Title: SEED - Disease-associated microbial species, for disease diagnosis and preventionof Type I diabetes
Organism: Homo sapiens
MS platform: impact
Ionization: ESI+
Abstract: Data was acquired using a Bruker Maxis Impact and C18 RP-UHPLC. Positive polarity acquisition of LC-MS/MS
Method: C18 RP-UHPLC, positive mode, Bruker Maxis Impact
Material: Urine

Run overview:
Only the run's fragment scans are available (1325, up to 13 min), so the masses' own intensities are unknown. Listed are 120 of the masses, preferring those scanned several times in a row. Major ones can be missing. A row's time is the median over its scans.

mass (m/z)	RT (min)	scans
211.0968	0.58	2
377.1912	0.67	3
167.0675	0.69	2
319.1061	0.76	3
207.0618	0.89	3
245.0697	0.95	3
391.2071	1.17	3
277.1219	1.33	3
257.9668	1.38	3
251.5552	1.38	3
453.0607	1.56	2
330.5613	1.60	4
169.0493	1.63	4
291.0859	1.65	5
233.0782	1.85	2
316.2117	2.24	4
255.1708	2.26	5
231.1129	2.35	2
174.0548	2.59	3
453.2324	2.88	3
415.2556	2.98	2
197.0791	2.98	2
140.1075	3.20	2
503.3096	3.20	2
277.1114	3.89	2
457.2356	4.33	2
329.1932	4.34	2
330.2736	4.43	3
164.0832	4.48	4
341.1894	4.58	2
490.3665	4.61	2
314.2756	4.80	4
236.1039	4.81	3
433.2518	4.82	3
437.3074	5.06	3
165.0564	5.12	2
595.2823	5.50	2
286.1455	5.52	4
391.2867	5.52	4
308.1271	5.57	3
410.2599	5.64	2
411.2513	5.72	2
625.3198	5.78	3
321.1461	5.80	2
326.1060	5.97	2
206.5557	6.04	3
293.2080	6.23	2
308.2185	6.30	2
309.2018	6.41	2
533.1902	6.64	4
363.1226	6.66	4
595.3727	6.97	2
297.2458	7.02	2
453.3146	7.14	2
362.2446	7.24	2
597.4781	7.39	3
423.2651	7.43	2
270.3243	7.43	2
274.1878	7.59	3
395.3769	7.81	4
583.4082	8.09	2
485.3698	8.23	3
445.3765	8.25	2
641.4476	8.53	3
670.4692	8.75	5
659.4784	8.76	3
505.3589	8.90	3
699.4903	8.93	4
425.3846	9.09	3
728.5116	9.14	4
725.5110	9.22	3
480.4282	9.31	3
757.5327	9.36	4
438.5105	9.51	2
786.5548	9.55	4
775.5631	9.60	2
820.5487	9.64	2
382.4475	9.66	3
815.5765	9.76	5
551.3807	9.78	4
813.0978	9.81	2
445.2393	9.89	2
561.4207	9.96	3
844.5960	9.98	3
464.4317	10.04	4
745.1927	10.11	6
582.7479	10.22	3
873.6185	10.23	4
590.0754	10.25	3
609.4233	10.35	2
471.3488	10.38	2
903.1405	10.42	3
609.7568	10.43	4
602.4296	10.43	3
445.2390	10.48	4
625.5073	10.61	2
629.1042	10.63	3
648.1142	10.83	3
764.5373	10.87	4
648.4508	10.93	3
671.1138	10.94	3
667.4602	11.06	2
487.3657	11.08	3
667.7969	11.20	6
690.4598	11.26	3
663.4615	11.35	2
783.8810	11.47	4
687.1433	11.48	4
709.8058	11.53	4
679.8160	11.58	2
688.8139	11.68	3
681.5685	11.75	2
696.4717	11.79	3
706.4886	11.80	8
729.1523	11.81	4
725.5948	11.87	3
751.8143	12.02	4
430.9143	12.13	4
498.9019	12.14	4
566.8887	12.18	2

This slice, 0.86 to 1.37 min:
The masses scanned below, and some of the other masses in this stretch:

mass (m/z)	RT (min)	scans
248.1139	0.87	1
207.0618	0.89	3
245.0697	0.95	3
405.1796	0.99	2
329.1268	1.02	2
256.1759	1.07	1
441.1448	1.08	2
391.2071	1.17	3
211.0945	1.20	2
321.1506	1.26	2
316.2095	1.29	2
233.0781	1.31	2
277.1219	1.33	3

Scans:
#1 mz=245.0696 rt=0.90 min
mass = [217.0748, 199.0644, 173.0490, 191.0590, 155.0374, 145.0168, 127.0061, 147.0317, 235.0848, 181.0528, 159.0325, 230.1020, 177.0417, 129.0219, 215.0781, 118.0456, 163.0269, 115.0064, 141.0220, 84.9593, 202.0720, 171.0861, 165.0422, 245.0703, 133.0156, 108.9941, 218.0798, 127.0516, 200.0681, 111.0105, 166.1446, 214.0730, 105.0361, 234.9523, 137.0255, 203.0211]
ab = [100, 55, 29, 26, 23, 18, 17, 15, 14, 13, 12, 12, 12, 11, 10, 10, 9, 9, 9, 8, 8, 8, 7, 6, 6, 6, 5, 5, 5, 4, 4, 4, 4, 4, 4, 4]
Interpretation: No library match. Tentative formulas, best first: C8H13N4O3S+, score 0.20. Losses from the precursor: CO to 217.0748, CH2O2 to 199.0644, CH2O2 + H2O to 181.0528.

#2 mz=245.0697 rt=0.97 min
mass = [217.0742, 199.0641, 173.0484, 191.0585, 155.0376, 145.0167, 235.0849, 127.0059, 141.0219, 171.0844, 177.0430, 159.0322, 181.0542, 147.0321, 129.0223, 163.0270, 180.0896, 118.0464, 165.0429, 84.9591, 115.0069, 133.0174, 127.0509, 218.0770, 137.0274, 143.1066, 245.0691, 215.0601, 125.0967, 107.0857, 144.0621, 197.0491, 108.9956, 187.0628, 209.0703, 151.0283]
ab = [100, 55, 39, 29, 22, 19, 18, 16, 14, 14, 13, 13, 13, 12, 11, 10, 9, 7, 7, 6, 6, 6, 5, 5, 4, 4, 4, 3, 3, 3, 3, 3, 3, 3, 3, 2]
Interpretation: Likely metal adduct ion. This scan alone may not settle the call.

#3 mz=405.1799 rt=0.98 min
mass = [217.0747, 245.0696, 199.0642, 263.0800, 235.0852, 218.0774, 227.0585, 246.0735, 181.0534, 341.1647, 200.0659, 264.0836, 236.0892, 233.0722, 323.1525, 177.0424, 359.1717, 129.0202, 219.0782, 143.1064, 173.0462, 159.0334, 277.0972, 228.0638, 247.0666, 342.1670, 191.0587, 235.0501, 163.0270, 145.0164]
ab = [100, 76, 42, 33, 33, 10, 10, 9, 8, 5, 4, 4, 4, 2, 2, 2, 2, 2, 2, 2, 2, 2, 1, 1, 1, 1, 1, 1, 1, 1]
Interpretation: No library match. Tentative formulas, best first: C19H25N4O6+, score 0.18.

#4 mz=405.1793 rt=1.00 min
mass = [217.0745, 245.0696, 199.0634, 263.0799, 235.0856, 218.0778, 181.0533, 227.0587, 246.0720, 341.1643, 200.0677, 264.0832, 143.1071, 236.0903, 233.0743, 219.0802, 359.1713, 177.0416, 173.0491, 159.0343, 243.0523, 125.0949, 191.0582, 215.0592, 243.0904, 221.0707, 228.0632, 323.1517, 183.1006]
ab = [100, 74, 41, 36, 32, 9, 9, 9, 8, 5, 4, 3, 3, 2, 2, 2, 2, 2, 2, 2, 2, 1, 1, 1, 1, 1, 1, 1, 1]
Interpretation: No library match. Tentative formulas, best first: C19H25N4O6+, score 0.22.

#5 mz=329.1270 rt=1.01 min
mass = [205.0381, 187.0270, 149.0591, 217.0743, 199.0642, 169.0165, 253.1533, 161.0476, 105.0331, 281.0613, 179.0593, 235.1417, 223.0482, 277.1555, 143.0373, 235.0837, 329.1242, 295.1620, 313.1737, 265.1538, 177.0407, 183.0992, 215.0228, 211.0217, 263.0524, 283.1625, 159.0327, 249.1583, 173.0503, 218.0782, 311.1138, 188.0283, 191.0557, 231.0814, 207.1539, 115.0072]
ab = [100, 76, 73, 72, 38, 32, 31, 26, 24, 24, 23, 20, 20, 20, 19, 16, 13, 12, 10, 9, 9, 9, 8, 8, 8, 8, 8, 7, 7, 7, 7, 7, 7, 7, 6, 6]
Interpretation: Likely metal adduct ion.

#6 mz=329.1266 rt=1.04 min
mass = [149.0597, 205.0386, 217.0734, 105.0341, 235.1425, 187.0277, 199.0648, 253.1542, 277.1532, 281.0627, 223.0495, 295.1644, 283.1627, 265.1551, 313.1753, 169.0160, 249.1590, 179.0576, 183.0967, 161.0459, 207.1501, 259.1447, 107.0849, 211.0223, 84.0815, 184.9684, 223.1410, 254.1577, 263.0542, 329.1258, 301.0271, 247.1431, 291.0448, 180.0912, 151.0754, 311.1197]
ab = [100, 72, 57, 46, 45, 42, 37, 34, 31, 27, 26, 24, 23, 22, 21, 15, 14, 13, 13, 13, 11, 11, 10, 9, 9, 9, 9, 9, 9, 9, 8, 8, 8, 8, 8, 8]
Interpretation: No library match. No confident formula. Losses from the precursor: HPO3 to 249.1590, C6H12O6 to 149.0597. Low-mass fragments fit 84.0815 C5H10N+.

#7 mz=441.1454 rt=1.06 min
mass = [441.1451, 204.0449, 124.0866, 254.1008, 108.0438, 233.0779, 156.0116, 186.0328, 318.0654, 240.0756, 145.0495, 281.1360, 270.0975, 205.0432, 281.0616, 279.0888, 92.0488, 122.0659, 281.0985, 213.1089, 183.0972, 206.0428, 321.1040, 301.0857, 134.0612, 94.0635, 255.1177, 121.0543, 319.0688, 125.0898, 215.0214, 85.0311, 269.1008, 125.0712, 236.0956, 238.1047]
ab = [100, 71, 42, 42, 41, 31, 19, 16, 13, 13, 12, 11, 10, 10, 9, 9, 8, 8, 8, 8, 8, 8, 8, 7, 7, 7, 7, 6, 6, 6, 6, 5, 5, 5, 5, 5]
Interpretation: Likely Cc1cc(C)nc(NS(=O)(=O)c2ccc(NC3OC(CO)C(O)C(O)C3O)cc2)n1 (C18H24N4O7S, [M+H]+).
Assigned peaks:
  441.1451 precursor
  318.0654 C12H16NO7S+ loss of C6H9N3
  240.0756 C13H10N3O2+
  238.1047 C7H16N3O6+
  236.0956 C9H18NO4S+
  233.0779 C8H13N2O6+
  213.1089 C6H17N2O6+
  205.0432 C10H9N2OS+
  156.0116 C6H6NO2S+
  134.0612 C8H8NO+
  125.0712 C6H9N2O+
  124.0866 C6H10N3+
  108.0438 C6H6NO+
  94.0635 C6H8N+
  92.0488 C6H6N+
Structure candidates for C18H24N4O7S [M+H]+, most likely first:
  70% Cc1cc(C)nc(NS(=O)(=O)c2ccc(NC3OC(CO)C(O)C(O)C3O)cc2)n1
  30% something else

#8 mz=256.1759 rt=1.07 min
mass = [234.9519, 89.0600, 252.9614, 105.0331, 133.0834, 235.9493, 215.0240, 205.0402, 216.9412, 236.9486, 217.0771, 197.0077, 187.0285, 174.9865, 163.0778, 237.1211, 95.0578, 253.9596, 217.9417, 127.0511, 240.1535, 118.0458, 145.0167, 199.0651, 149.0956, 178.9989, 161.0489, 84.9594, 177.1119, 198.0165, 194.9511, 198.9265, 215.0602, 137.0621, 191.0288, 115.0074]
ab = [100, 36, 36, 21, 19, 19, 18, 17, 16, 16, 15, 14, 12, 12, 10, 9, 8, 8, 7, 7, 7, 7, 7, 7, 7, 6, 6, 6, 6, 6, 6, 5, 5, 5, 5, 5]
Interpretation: Tentative composition C10H26NO6+. Much of the strong signal is not assigned to this ion.

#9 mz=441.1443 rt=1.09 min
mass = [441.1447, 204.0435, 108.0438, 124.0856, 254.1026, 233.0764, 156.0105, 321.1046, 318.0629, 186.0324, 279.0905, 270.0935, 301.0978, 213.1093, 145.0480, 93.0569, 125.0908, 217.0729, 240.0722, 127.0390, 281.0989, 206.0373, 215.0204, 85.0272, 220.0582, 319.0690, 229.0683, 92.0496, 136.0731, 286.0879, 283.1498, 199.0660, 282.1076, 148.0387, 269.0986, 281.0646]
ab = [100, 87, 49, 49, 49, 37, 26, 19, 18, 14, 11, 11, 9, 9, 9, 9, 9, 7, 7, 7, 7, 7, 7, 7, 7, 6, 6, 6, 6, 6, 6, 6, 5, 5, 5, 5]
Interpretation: Likely Cc1cc(C)nc(NS(=O)(=O)c2ccc(NC3OC(CO)C(O)C(O)C3O)cc2)n1 (C18H24N4O7S, [M+H]+).
Assigned peaks:
  441.1447 precursor
  321.1046 C14H17N4O3S+ loss of C4H8O4
  213.1093 C6H17N2O6+
  156.0105 C6H6NO2S+
  148.0387 C8H6NO2+
  127.0390 C6H7O3+
  124.0856 C6H10N3+
  108.0438 C6H6NO+
  92.0496 C6H6N+
Structure candidates for C18H24N4O7S [M+H]+, most likely first:
  71% Cc1cc(C)nc(NS(=O)(=O)c2ccc(NC3OC(CO)C(O)C(O)C3O)cc2)n1
  29% something else

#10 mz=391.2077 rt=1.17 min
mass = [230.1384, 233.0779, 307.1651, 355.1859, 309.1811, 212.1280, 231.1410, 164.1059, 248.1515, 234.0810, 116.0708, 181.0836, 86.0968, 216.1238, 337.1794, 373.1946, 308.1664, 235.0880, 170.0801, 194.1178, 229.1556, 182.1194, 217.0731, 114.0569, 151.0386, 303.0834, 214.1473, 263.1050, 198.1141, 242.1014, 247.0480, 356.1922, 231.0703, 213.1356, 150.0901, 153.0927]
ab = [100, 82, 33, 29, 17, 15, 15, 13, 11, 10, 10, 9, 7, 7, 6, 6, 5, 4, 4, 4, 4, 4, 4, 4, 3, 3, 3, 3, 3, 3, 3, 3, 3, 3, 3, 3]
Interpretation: Likely formula C17H30N2O8 ([M+H]+, ion C17H31N2O8+). Likely class: Carboxylic acids and derivatives.
Assigned peaks:
  373.1946 C17H29N2O7+ loss of H2O
  355.1859 C17H27N2O6+ loss of 2 H2O
  337.1794 C17H25N2O5+ loss of 3 H2O
  309.1811 C16H25N2O4+
  307.1651 C16H23N2O4+
  248.1515 C11H22NO5+ loss of C6H9NO3
  233.0779 C8H13N2O6+ loss of C9H18O2
  230.1384 C11H20NO4+ loss of C6H11NO4
  216.1238 C10H18NO4+ loss of C7H13NO4
  212.1280 C11H18NO3+ loss of C6H13NO5
  181.0836 C5H13N2O5+
  170.0801 C8H12NO3+
  164.1059 C10H14NO+
  116.0708 C5H10NO2+
  86.0968 C5H12N+
Structure candidates for C17H30N2O8 [M+H]+, most likely first:
  16% CC(C)CC(NCC(=O)C(O)C(O)C(O)CO)C(=O)N1CCCC1C(=O)O (in silico)
  84% something else

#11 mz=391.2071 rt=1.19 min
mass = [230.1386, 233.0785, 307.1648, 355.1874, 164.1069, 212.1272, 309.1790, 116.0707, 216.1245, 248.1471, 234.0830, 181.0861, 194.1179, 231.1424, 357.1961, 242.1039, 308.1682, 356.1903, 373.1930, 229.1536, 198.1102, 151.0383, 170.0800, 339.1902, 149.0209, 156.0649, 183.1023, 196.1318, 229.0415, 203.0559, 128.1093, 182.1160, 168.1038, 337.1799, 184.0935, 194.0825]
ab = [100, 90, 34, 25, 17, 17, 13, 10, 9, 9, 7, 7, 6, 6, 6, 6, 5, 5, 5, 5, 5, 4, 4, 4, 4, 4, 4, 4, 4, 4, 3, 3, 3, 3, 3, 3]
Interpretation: Likely formula C17H30N2O8 ([M+H]+, ion C17H31N2O8+).
Assigned peaks:
  373.1930 C17H29N2O7+ loss of H2O
  355.1874 C17H27N2O6+ loss of 2 H2O
  307.1648 C16H23N2O4+
  248.1471 C11H22NO5+ loss of C6H9NO3
  242.1039 C11H16NO5+ loss of C6H15NO3
  233.0785 C8H13N2O6+ loss of C9H18O2
  230.1386 C11H20NO4+ loss of C6H11NO4
  229.1536 C11H21N2O3+ loss of C6H10O5
  216.1245 C10H18NO4+ loss of C7H13NO4
  212.1272 C11H18NO3+ loss of C6H13NO5
  194.1179 C11H16NO2+ loss of C6H15NO6
  181.0861 C10H13O3+
  170.0800 C8H12NO3+
  164.1069 C10H14NO+
  151.0383 C8H7O3+
  116.0707 C5H10NO2+
Structure candidates for C17H30N2O8 [M+H]+, most likely first:
  17% CC(C)CC(NCC(=O)C(O)C(O)C(O)CO)C(=O)N1CCCC1C(=O)O (in silico)
  3% CCC(C)C(NCC(=O)C(O)C(O)C(O)CO)C(=O)N1CCCC1C(=O)O (in silico)
  80% something else

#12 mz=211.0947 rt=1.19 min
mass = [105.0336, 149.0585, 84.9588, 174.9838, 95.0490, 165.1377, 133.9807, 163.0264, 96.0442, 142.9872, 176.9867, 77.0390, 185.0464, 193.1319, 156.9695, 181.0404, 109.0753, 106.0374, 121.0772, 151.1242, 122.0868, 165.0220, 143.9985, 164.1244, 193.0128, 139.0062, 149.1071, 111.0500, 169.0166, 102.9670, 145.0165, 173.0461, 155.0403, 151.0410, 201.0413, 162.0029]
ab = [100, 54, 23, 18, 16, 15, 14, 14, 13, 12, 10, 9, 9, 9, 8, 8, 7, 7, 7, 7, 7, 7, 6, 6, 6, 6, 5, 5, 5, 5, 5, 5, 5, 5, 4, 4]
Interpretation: Likely formula C11H14O4 ([M+H]+, ion C11H15O4+). This scan alone may not settle the call.
Assigned peaks:
  151.0410 C8H7O3+ loss of C3H8O
  149.0585 C9H9O2+ loss of C2H6O2
  105.0336 C7H5O+ loss of C4H10O3
  95.0490 C6H7O+ loss of C5H8O3
  77.0390 C6H5+ loss of C5H10O4
Structure candidates for C11H14O4 [M+H]+, most likely first:
  28% 2-(2-Hydroxyethoxy)ethyl benzoate, O=C(OCCOCCO)c1ccccc1
  72% something else

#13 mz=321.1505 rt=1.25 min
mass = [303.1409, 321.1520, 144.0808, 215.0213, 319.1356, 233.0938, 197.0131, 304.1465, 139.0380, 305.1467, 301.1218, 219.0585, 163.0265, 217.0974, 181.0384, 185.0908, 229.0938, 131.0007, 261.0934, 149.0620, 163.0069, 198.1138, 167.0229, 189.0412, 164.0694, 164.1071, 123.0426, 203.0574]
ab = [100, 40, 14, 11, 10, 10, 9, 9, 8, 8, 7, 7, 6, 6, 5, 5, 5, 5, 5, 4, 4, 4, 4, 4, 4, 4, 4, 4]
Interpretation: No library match. Tentative formulas, best first: C13H25N2O5S+, score 0.11. Losses from the precursor: H2O to 303.1409.

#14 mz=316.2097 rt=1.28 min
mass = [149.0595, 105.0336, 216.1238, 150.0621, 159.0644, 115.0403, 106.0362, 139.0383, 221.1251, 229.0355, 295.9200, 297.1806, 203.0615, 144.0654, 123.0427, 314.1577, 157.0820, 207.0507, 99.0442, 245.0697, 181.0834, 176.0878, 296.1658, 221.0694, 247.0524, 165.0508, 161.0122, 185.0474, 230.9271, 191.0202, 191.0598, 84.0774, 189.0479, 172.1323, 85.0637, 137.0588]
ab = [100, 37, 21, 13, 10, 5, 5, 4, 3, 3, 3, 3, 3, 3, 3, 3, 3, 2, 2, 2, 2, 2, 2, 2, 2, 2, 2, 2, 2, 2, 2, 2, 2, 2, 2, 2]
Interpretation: [M+H]+ of C16H29NO5; a weak lead is COC(=O)CCC(=O)OCCN1C(C)(C)CC(O)CC1(C)C or something close to it.
Assigned peaks:
  216.1238 C10H18NO4+ loss of C6H12O
  159.0644 C7H11O4+ loss of C9H19NO
  149.0595 C9H9O2+
  115.0403 C5H7O3+
  105.0336 C7H5O+
Structure candidates for C16H29NO5 [M+H]+, most likely first:
  41% COC(=O)CCC(=O)OCCN1C(C)(C)CC(O)CC1(C)C
  7% C=C(CC(=O)OC)OOCCN1C(C)(C)CC(O)CC1(C)C
  5% COC(=O)CCC(=O)OCCN1C(C)(C)CCC(O)C1(C)C
  47% something else

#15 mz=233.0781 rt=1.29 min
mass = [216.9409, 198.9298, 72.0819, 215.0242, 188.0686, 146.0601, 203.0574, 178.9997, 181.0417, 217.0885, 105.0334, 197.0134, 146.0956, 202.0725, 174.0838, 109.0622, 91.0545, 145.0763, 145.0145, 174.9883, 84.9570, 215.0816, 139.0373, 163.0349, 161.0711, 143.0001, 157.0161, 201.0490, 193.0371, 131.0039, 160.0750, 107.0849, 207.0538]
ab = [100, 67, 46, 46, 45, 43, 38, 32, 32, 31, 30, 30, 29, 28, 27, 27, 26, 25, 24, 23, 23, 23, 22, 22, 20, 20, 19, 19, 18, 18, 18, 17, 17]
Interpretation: Tentative composition C11H14NaO4+. Another ion of the same compound would help confirm this. Much of the strong signal is not assigned to this ion.

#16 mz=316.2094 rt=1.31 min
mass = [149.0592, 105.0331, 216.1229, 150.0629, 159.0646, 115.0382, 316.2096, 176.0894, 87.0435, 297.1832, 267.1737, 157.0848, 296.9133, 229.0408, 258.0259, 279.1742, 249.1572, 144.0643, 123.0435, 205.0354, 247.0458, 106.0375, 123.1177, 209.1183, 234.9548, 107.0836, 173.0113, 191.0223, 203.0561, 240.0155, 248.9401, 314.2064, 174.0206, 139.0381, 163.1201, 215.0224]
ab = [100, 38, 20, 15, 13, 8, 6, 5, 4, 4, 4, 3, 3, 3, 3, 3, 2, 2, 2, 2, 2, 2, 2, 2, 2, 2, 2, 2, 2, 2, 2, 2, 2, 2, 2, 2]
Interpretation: [M+H]+ of C16H29NO5; a weak lead is COC(=O)CCC(=O)OCCN1C(C)(C)CC(O)CC1(C)C or something close to it.
Assigned peaks:
  216.1229 C10H18NO4+ loss of C6H12O
  159.0646 C7H11O4+ loss of C9H19NO
  149.0592 C9H9O2+
  115.0382 C5H7O3+
  105.0331 C7H5O+
  87.0435 C4H7O2+
Structure candidates for C16H29NO5 [M+H]+, most likely first:
  41% COC(=O)CCC(=O)OCCN1C(C)(C)CC(O)CC1(C)C
  7% C=C(CC(=O)OC)OOCCN1C(C)(C)CC(O)CC1(C)C
  5% COC(=O)CCC(=O)OCCN1C(C)(C)CCC(O)C1(C)C
  47% something else

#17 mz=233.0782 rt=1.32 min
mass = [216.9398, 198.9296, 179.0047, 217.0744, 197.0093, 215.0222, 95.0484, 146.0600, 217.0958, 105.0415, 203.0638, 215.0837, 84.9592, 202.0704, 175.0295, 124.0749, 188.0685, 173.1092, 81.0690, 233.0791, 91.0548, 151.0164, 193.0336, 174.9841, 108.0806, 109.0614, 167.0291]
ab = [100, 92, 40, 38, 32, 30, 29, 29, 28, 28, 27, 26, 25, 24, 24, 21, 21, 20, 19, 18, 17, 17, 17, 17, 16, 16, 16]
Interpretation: Tentative composition C11H14NaO4+. Another ion of the same compound would help confirm this. Much of the strong signal is not assigned to this ion.

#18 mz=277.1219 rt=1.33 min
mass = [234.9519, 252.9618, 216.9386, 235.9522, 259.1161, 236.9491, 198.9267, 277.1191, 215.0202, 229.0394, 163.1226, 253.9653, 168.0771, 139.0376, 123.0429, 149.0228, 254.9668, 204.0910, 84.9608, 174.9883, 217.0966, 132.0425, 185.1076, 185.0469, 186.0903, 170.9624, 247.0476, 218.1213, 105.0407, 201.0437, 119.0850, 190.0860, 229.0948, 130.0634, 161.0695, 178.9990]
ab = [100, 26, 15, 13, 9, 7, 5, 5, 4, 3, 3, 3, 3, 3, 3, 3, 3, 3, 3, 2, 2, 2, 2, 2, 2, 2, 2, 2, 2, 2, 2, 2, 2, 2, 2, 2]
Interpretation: Tentative composition C14H17N2O4+. This scan alone may not settle the call. Much of the strong signal is not assigned to this ion.

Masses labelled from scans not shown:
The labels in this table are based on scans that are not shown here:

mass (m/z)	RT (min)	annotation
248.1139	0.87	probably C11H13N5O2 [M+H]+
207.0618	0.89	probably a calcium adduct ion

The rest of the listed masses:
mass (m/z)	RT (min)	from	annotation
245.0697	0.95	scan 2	probably a metal adduct ion
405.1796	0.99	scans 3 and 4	unlabelled
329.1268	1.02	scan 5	probably a metal adduct ion
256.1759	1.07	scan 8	tentatively C10H26NO6+ (the spectrum may be mixed)
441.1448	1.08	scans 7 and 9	likely Cc1cc(C)nc(NS(=O)(=O)c2ccc(NC3OC(CO)C(O)C(O)C3O)cc2)n1, C18H24N4O7S [M+H]+
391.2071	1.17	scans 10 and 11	probably C17H30N2O8 [M+H]+
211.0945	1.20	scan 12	probably C11H14O4 [M+H]+
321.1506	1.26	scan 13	unlabelled
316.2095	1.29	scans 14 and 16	tentatively COC(=O)CCC(=O)OCCN1C(C)(C)CC(O)CC1(C)C or an isomer, C16H29NO5 [M+H]+, usually a lab contaminant
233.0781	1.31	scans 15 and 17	tentatively C11H14NaO4+ (the spectrum may be mixed)
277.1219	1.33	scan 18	tentatively C14H17N2O4+ (the spectrum may be mixed)